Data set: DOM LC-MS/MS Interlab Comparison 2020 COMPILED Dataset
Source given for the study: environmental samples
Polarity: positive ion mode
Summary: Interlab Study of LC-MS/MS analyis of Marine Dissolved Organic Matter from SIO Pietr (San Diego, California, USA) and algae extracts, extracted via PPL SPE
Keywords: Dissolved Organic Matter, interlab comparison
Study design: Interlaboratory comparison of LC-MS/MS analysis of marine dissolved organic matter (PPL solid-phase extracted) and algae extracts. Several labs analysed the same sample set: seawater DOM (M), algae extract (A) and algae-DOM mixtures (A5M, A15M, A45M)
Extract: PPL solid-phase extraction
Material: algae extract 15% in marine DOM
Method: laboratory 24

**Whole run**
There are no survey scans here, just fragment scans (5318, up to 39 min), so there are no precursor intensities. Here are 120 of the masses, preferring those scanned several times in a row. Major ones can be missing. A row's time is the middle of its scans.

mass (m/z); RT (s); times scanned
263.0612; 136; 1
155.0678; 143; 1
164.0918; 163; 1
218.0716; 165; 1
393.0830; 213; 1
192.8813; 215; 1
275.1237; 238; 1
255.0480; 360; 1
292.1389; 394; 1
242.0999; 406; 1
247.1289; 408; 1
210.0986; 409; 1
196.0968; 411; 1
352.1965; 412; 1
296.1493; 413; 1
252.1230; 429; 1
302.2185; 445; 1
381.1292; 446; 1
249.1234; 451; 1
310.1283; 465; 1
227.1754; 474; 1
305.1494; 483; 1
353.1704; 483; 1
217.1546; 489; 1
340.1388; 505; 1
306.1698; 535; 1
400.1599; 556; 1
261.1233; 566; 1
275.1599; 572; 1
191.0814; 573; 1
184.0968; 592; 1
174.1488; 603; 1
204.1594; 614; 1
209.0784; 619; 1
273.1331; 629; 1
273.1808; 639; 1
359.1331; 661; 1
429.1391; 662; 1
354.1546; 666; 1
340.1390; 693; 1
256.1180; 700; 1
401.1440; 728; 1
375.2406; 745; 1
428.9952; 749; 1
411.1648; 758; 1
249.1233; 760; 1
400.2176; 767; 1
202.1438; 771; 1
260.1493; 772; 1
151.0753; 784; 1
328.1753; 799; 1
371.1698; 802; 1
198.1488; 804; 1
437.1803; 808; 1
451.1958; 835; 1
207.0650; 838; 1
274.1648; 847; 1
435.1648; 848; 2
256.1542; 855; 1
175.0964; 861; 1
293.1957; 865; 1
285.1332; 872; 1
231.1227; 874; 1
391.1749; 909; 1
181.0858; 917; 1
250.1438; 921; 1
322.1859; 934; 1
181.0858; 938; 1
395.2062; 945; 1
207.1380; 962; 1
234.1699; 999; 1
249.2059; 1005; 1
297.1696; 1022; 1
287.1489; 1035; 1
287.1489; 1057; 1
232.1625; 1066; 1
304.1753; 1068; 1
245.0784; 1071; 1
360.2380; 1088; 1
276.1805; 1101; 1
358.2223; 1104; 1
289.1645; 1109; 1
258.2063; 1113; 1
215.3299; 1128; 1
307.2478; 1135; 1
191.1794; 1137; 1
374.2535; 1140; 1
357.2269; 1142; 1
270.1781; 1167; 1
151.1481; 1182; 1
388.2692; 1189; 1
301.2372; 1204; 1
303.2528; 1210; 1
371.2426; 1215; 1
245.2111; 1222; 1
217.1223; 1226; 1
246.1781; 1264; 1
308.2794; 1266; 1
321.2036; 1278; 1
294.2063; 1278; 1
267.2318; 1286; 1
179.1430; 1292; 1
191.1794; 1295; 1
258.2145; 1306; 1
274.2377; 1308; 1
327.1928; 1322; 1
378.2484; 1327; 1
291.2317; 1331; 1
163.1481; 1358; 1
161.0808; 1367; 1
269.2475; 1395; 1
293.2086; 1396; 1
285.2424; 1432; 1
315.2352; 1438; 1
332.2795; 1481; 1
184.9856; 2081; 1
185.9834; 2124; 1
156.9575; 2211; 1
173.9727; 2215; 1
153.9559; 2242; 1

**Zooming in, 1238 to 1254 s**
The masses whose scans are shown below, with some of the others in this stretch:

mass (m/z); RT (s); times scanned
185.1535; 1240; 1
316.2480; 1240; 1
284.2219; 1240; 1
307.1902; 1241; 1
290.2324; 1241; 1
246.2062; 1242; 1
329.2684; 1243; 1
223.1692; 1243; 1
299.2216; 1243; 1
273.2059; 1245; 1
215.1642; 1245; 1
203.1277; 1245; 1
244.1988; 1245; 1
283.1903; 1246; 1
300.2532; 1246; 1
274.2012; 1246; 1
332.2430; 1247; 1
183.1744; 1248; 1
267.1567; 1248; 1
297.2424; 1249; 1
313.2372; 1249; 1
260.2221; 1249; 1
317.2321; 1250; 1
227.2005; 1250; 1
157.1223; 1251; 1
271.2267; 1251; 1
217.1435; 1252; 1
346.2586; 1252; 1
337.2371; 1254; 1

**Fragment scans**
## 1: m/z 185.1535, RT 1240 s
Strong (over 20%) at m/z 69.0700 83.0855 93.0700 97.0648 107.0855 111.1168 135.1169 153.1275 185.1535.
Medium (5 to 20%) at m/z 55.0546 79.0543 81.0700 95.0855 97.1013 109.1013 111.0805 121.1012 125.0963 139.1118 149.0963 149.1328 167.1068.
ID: Level 3: related to the [M+H-H2O]+ ion of 10-Hydroxydecanoic acid, O=C(O)CCCCCCCCCO, with +CH2 (+14.0157 Da). Ion formula C11H21O2+. Probably one more CH2 (methylated form or homolog); the site is not known. The formula is firmer than the structure.
Assigned peaks: 55.0546 C4H7+ loss of C7H14O2; 69.0700 C5H9+ loss of C6H12O2; 79.0543 C6H7+; 81.0700 C6H9+ loss of C5H12O2; 83.0855 C6H11+ loss of C5H10O2; 93.0700 C7H9+; 95.0855 C7H11+ loss of C4H10O2; 97.0648 C6H9O+ loss of C5H12O; 97.1013 C7H13+ loss of C4H8O2; 107.0855 C8H11+; 109.1013 C8H13+ loss of C3H8O2; 111.0805 C7H11O+ loss of C4H10O; 111.1168 C8H15+ loss of C3H6O2; 121.1012 C9H13+; 125.0963 C8H13O+ loss of C3H8O; 135.1169 C10H15+; 149.1328 C11H17+ loss of 2 H2O; 153.1275 C10H17O+ loss of CH4O; 185.1535 C11H21O2+ (precursor)

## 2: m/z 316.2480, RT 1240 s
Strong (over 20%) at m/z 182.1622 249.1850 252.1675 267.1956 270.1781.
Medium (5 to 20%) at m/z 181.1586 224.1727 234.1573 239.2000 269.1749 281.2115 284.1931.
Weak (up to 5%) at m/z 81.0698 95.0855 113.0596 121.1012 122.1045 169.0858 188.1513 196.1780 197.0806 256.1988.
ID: The ion is C17H34NO4+. This scan alone may not settle the call. Some main peaks are unassigned, so the spectrum may be mixed.

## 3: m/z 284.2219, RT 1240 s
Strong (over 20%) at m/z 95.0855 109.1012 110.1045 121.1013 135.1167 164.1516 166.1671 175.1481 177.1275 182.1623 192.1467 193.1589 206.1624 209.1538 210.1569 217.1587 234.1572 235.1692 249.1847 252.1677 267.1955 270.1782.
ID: C16H30NO3+; most likely C16H26O3 as [M+NH4]+. No structure assigned.

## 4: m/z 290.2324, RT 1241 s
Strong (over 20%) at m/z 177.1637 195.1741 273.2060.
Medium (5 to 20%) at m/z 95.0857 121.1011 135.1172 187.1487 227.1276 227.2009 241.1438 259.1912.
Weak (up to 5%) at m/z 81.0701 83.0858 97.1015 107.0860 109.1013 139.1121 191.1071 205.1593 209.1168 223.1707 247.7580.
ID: The ion is C15H32NO4+. Estimated probability 1.00. Class: Fatty Acyls.
Assigned peaks: 81.0701 C6H9+; 95.0857 C7H11+; 97.1015 C7H13+ loss of C8H19NO4; 121.1011 C9H13+; 135.1172 C10H15+; 177.1637 C13H21+; 187.1487 C14H19+; 195.1741 C13H23O+; 227.2009 C14H27O2+ loss of CH5NO2; 259.1912 C14H27O4+ loss of CH5N; 273.2060 C15H29O4+ loss of NH3

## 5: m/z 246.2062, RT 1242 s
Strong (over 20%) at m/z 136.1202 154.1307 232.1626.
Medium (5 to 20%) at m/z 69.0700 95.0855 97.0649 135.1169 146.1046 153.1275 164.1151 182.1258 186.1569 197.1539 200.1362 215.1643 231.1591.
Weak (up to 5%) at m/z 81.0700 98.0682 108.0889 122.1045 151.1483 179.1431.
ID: C13H28NO3+; most likely C13H24O3 as [M+NH4]+. No structure assigned. Some main peaks are unassigned, so the spectrum may be mixed.

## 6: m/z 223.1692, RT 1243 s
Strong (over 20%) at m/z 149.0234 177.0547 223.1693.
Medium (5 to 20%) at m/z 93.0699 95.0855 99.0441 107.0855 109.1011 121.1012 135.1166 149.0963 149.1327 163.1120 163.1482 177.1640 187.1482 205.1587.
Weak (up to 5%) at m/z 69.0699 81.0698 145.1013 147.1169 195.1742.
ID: The ion is C14H23O2+. Some main peaks are unassigned, so the spectrum may be mixed.

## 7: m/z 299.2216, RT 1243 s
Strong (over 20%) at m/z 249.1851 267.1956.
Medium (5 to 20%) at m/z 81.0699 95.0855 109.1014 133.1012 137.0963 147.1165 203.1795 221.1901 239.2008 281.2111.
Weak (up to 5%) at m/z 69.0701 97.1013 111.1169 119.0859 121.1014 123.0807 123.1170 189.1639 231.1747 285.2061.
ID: C17H31O4+; most likely C17H30O4 as [M+H]+. No structure assigned. Estimated probability 0.96.
Assigned peaks: 69.0701 C5H9+; 81.0699 C6H9+; 95.0855 C7H11+; 109.1014 C8H13+ loss of C9H18O4; 111.1169 C8H15+ loss of C9H16O4; 119.0859 C9H11+; 121.1014 C9H13+ loss of C8H18O4; 123.1170 C9H15+ loss of C8H16O4; 133.1012 C10H13+; 137.0963 C9H13O+ loss of C8H18O3; 147.1165 C11H15+; 189.1639 C14H21+; 203.1795 C15H23+; 221.1901 C15H25O+ loss of C2H6O3; 231.1747 C16H23O+; 239.2008 C15H27O2+ loss of C2H4O2; 249.1851 C16H25O2+; 267.1956 C16H27O3+ loss of CH4O; 281.2111 C17H29O3+ loss of H2O; 285.2061 C16H29O4+ loss of CH2

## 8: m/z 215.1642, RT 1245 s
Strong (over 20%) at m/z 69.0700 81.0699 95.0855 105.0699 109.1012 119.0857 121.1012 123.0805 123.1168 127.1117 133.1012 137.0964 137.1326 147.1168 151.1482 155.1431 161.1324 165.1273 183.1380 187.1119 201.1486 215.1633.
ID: The ion is C12H23O3+. Estimated probability 1.00.
Assigned peaks: 69.0700 C5H9+ loss of C7H14O3; 81.0699 C6H9+ loss of C6H14O3; 95.0855 C7H11+ loss of C5H12O3; 105.0699 C8H9+; 109.1012 C8H13+ loss of C4H10O3; 119.0857 C9H11+; 121.1012 C9H13+; 123.1168 C9H15+ loss of C3H8O3; 127.1117 C8H15O+ loss of C4H8O2; 133.1012 C10H13+; 137.0964 C9H13O+; 137.1326 C10H17+ loss of C2H6O3; 147.1168 C11H15+; 151.1482 C11H19+ loss of CH2O2 + H2O; 155.1431 C10H19O+ loss of C2H4O2; 161.1324 C12H17+ loss of 3 H2O; 165.1273 C11H17O+; 183.1380 C11H19O2+ loss of CH4O; 201.1486 C11H21O3+ loss of CH2; 215.1633 C12H23O3+ (precursor)

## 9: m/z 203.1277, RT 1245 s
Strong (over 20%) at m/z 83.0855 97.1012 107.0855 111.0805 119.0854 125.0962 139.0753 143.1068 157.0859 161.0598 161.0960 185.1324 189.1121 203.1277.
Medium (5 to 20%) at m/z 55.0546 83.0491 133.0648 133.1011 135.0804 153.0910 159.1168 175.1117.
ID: The ion is C10H19O4+. May be an in-source fragment. Estimated probability 1.00.
Assigned peaks: 55.0546 C4H7+ loss of C6H12O4; 83.0491 C5H7O+ loss of C5H12O3; 83.0855 C6H11+ loss of C4H8O4; 97.1012 C7H13+ loss of C3H6O4; 107.0855 C8H11+; 111.0805 C7H11O+ loss of C3H8O3; 119.0854 C9H11+; 125.0962 C8H13O+ loss of C2H6O3; 133.0648 C9H9O+; 135.0804 C9H11O+; 139.0753 C8H11O2+; 143.1068 C8H15O2+ loss of C2H4O2; 153.0910 C9H13O2+; 157.0859 C8H13O3+ loss of C2H6O; 189.1121 C9H17O4+ loss of CH2; 203.1277 C10H19O4+ (precursor)

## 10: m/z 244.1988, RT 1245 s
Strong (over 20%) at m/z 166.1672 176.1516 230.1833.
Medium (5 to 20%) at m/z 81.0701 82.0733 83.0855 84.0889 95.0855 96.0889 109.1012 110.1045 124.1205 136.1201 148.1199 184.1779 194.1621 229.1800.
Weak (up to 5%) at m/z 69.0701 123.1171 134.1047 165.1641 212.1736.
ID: The ion is C14H27O3+. What was isolated is the M+1 isotope of that ion.

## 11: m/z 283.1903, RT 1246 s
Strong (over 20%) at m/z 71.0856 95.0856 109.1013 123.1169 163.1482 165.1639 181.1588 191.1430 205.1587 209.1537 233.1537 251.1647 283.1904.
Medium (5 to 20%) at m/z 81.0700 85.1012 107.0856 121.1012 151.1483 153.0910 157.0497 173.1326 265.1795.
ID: Tentative composition C16H27O4+. Estimated probability 0.89.
Assigned peaks: 71.0856 C5H11+; 81.0700 C6H9+; 85.1012 C6H13+ loss of C10H14O4; 95.0856 C7H11+ loss of C9H16O4; 107.0856 C8H11+ loss of C8H16O4; 109.1013 C8H13+ loss of C8H14O4; 121.1012 C9H13+ loss of C7H14O4; 123.1169 C9H15+ loss of C7H12O4; 151.1483 C11H19+ loss of C5H8O4; 153.0910 C9H13O2+ loss of C7H14O2; 157.0497 C7H9O4+ loss of C9H18; 163.1482 C12H19+ loss of C4H8O4; 165.1639 C12H21+ loss of C4H6O4; 173.1326 C13H17+; 181.1588 C12H21O+ loss of C4H6O3; 191.1430 C13H19O+ loss of C3H8O3; 205.1587 C14H21O+ loss of C2H6O3; 209.1537 C13H21O2+ loss of C3H6O2; 233.1537 C15H21O2+; 251.1647 C15H23O3+ loss of CH4O; 265.1795 C16H25O3+ loss of H2O; 283.1904 C16H27O4+ (precursor)

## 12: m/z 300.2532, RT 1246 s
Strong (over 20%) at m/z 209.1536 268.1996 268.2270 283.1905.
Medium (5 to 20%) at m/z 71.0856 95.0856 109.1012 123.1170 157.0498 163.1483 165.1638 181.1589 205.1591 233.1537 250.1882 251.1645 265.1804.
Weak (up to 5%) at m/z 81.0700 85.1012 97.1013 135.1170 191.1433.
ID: Tentative composition C17H34NO3+. Some main peaks are unassigned, so the spectrum may be mixed.

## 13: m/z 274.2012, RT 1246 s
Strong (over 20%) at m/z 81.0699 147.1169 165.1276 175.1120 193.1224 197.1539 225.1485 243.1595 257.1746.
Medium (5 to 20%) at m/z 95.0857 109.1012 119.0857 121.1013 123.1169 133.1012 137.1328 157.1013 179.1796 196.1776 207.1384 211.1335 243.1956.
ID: The ion is C14H28NO4+. Estimated probability 1.00.
Assigned peaks: 81.0699 C6H9+ loss of C8H19NO4; 95.0857 C7H11+ loss of C7H17NO4; 109.1012 C8H13+ loss of C6H15NO4; 119.0857 C9H11+; 121.1013 C9H13+; 123.1169 C9H15+ loss of C5H13NO4; 133.1012 C10H13+; 137.1328 C10H17+ loss of C4H11NO4; 147.1169 C11H15+; 157.1013 C12H13+; 165.1276 C11H17O+; 175.1120 C12H15O+; 179.1796 C13H23+ loss of CH5NO4; 193.1224 C12H17O2+; 197.1539 C12H21O2+ loss of C2H7NO2; 207.1384 C13H19O2+; 211.1335 C12H19O3+; 225.1485 C13H21O3+; 243.1595 C13H23O4+ loss of CH5N; 257.1746 C14H25O4+ loss of NH3

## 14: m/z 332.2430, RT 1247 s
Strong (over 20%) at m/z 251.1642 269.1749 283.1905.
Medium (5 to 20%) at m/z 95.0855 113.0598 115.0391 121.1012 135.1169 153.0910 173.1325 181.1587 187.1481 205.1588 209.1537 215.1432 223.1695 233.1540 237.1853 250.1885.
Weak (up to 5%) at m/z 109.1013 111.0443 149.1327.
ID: The ion is C17H34NO5+. Estimated probability 1.00.
Assigned peaks: 95.0855 C7H11+; 109.1013 C8H13+; 111.0443 C6H7O2+; 113.0598 C6H9O2+; 115.0391 C5H7O3+; 121.1012 C9H13+; 135.1169 C10H15+; 149.1327 C11H17+; 153.0910 C9H13O2+; 173.1325 C13H17+; 181.1587 C12H21O+ loss of C5H13NO4; 187.1481 C14H19+; 205.1588 C14H21O+; 215.1432 C15H19O+; 223.1695 C14H23O2+; 233.1540 C15H21O2+; 237.1853 C15H25O2+; 251.1642 C15H23O3+; 269.1749 C15H25O4+; 283.1905 C16H27O4+

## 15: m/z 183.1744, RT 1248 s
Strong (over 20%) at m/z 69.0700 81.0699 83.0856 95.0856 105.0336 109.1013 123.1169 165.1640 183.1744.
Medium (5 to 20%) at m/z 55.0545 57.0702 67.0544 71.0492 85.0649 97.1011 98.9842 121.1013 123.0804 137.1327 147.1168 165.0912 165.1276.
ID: C12H23O+; most likely C12H22O as [M+H]+. No structure assigned. Estimated probability 1.00.
Assigned peaks: 55.0545 C4H7+ loss of C8H16O; 57.0702 C4H9+ loss of C8H14O; 67.0544 C5H7+ loss of C7H16O; 69.0700 C5H9+ loss of C7H14O; 71.0492 C4H7O+ loss of C8H16; 81.0699 C6H9+ loss of C6H14O; 83.0856 C6H11+ loss of C6H12O; 85.0649 C5H9O+ loss of C7H14; 95.0856 C7H11+ loss of C5H12O; 97.1011 C7H13+ loss of C5H10O; 109.1013 C8H13+ loss of C4H10O; 121.1013 C9H13+; 123.1169 C9H15+ loss of C3H8O; 137.1327 C10H17+ loss of C2H6O; 165.1640 C12H21+ loss of H2O; 183.1744 C12H23O+ (precursor)

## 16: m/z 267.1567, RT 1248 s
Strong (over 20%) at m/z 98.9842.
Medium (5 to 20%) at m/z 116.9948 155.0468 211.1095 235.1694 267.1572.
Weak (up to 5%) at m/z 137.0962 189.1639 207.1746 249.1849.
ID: Tentative composition C13H24NaO4+. Another ion of the same compound would help confirm this. Estimated probability 0.89.

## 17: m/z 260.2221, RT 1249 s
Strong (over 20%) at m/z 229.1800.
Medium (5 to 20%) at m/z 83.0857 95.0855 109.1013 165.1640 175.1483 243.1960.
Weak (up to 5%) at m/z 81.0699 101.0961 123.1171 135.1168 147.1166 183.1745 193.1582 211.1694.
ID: The ion is C14H30NO3+. Estimated probability 1.00. Class: Fatty Acyls.
Assigned peaks: 81.0699 C6H9+; 83.0857 C6H11+ loss of C8H19NO3; 95.0855 C7H11+; 109.1013 C8H13+; 165.1640 C12H21+; 175.1483 C13H19+; 211.1694 C13H23O2+; 229.1800 C13H25O3+ loss of CH5N; 243.1960 C14H27O3+ loss of NH3

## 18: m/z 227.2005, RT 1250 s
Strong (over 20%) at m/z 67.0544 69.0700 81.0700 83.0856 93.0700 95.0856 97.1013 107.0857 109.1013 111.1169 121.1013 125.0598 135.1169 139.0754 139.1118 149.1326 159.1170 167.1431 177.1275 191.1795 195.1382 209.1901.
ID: The ion is C14H27O2+. Estimated probability 1.00.
Assigned peaks: 67.0544 C5H7+ loss of C9H20O2; 69.0700 C5H9+ loss of C9H18O2; 81.0700 C6H9+ loss of C8H18O2; 83.0856 C6H11+ loss of C8H16O2; 93.0700 C7H9+; 95.0856 C7H11+ loss of C7H16O2; 97.1013 C7H13+ loss of C7H14O2; 107.0857 C8H11+; 109.1013 C8H13+ loss of C6H14O2; 111.1169 C8H15+ loss of C6H12O2; 121.1013 C9H13+; 139.1118 C9H15O+ loss of C5H12O; 149.1326 C11H17+; 167.1431 C11H19O+ loss of C3H8O; 191.1795 C14H23+ loss of 2 H2O; 209.1901 C14H25O+ loss of H2O

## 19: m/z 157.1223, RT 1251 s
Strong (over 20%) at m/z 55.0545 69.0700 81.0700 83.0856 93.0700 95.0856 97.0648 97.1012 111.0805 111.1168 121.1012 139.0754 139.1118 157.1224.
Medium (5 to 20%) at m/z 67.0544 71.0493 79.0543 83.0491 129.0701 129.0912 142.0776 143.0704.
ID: C9H17O2+; most likely C9H16O2 as [M+H]+. No structure assigned. Estimated probability 0.89. Class: Lactones.
Assigned peaks: 55.0545 C4H7+ loss of C5H10O2; 67.0544 C5H7+ loss of C4H10O2; 69.0700 C5H9+ loss of C4H8O2; 71.0493 C4H7O+ loss of C5H10O; 79.0543 C6H7+; 81.0700 C6H9+ loss of C3H8O2; 83.0491 C5H7O+ loss of C4H10O; 83.0856 C6H11+ loss of C3H6O2; 93.0700 C7H9+; 95.0856 C7H11+ loss of C2H6O2; 97.0648 C6H9O+ loss of C3H8O; 97.1012 C7H13+ loss of C2H4O2; 111.0805 C7H11O+ loss of C2H6O; 111.1168 C8H15+ loss of CH2O2; 121.1012 C9H13+ loss of 2 H2O; 129.0912 C7H13O2+ loss of C2H4; 139.1118 C9H15O+ loss of H2O; 157.1224 C9H17O2+ (precursor)
Ranked candidates for C9H16O2 [M+H]+: Delta-nonalactone, CCCCC1CCCC(=O)O1 0.14; -Nonanolactone, CCCCCC1CCC(=O)O1 0.14; 3-Methyl-4-octanolide, CCCCC1OC(=O)CC1C 0.05; 4-Hydroxynonenal, CCCCCC(O)C=CC=O 0.03; not listed 0.64

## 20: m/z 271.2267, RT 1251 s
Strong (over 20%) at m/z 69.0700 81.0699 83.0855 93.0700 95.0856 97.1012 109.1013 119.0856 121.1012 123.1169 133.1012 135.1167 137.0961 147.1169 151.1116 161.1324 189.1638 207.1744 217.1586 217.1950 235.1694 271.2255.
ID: C16H31O3+; most likely C16H30O3 as [M+H]+. No structure assigned. Estimated probability 0.84.
Assigned peaks: 69.0700 C5H9+; 81.0699 C6H9+ loss of C10H22O3; 83.0855 C6H11+ loss of C10H20O3; 93.0700 C7H9+; 95.0856 C7H11+ loss of C9H20O3; 97.1012 C7H13+ loss of C9H18O3; 109.1013 C8H13+ loss of C8H18O3; 119.0856 C9H11+; 121.1012 C9H13+; 123.1169 C9H15+ loss of C7H16O3; 133.1012 C10H13+; 135.1167 C10H15+; 137.0961 C9H13O+; 147.1169 C11H15+; 189.1638 C14H21+; 207.1744 C14H23O+; 217.1950 C16H25+ loss of 3 H2O; 271.2255 C16H31O3+ (precursor)

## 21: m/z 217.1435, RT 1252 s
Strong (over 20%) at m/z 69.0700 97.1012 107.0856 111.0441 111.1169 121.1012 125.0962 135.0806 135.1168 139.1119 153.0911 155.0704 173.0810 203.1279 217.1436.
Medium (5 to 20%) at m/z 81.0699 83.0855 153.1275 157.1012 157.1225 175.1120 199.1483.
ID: C11H21O4+; most likely C11H20O4 as [M+H]+. No structure assigned. Estimated probability 0.96.
Assigned peaks: 69.0700 C5H9+ loss of C6H12O4; 81.0699 C6H9+ loss of C5H12O4; 83.0855 C6H11+ loss of C5H10O4; 97.1012 C7H13+ loss of C4H8O4; 107.0856 C8H11+; 111.0441 C6H7O2+; 111.1169 C8H15+ loss of C3H6O4; 121.1012 C9H13+; 125.0962 C8H13O+ loss of C3H8O3; 135.0806 C9H11O+; 135.1168 C10H15+; 139.1119 C9H15O+ loss of C2H6O3; 153.0911 C9H13O2+; 153.1275 C10H17O+ loss of CH2O2 + H2O; 155.0704 C8H11O3+; 157.1225 C9H17O2+ loss of C2H4O2; 173.0810 C8H13O4+ loss of C3H8; 203.1279 C10H19O4+ loss of CH2; 217.1436 C11H21O4+ (precursor)

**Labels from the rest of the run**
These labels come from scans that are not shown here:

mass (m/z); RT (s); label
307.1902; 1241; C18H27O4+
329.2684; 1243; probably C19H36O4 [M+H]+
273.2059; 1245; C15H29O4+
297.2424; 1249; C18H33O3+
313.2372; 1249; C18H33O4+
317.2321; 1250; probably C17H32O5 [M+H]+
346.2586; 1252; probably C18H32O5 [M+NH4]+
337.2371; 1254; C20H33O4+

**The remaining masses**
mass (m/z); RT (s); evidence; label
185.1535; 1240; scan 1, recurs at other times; C11H21O2+ (perhaps background, or a peak's tail)
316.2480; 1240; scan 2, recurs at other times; probably C17H34NO4+ (the spectrum may be mixed) (perhaps background, or a peak's tail)
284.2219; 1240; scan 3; probably C16H26O3 [M+NH4]+
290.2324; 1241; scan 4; C15H32NO4+
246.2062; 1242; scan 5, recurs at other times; probably C13H24O3 [M+NH4]+ (the spectrum may be mixed) (perhaps background, or a peak's tail)
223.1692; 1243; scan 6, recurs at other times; probably C14H23O2+ (the spectrum may be mixed) (perhaps background, or a peak's tail)
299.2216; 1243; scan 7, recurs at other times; probably C17H30O4 [M+H]+ (perhaps background, or a peak's tail)
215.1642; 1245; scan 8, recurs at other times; C12H23O3+ (perhaps background, or a peak's tail)
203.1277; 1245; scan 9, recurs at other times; C10H19O4+ (perhaps background, or a peak's tail)
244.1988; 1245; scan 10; perhaps an isotope peak of C14H27O3+
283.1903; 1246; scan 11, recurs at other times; tentatively C16H27O4+ (perhaps background, or a peak's tail)
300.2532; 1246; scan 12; tentatively C17H34NO3+ (the spectrum may be mixed)
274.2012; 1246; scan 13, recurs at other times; C14H28NO4+ (perhaps background, or a peak's tail)
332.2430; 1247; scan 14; C17H34NO5+
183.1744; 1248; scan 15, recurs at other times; probably C12H22O [M+H]+ (perhaps background, or a peak's tail)
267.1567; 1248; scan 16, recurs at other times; tentatively C13H24NaO4+ (perhaps background, or a peak's tail)
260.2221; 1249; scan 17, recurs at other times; C14H30NO3+ (perhaps background, or a peak's tail)
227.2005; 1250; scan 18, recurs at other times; C14H27O2+ (perhaps background, or a peak's tail)
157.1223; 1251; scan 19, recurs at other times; probably C9H16O2 [M+H]+ (perhaps background, or a peak's tail)
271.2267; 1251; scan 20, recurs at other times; probably C16H30O3 [M+H]+ (perhaps background, or a peak's tail)
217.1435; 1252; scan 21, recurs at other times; probably C11H20O4 [M+H]+ (perhaps background, or a peak's tail)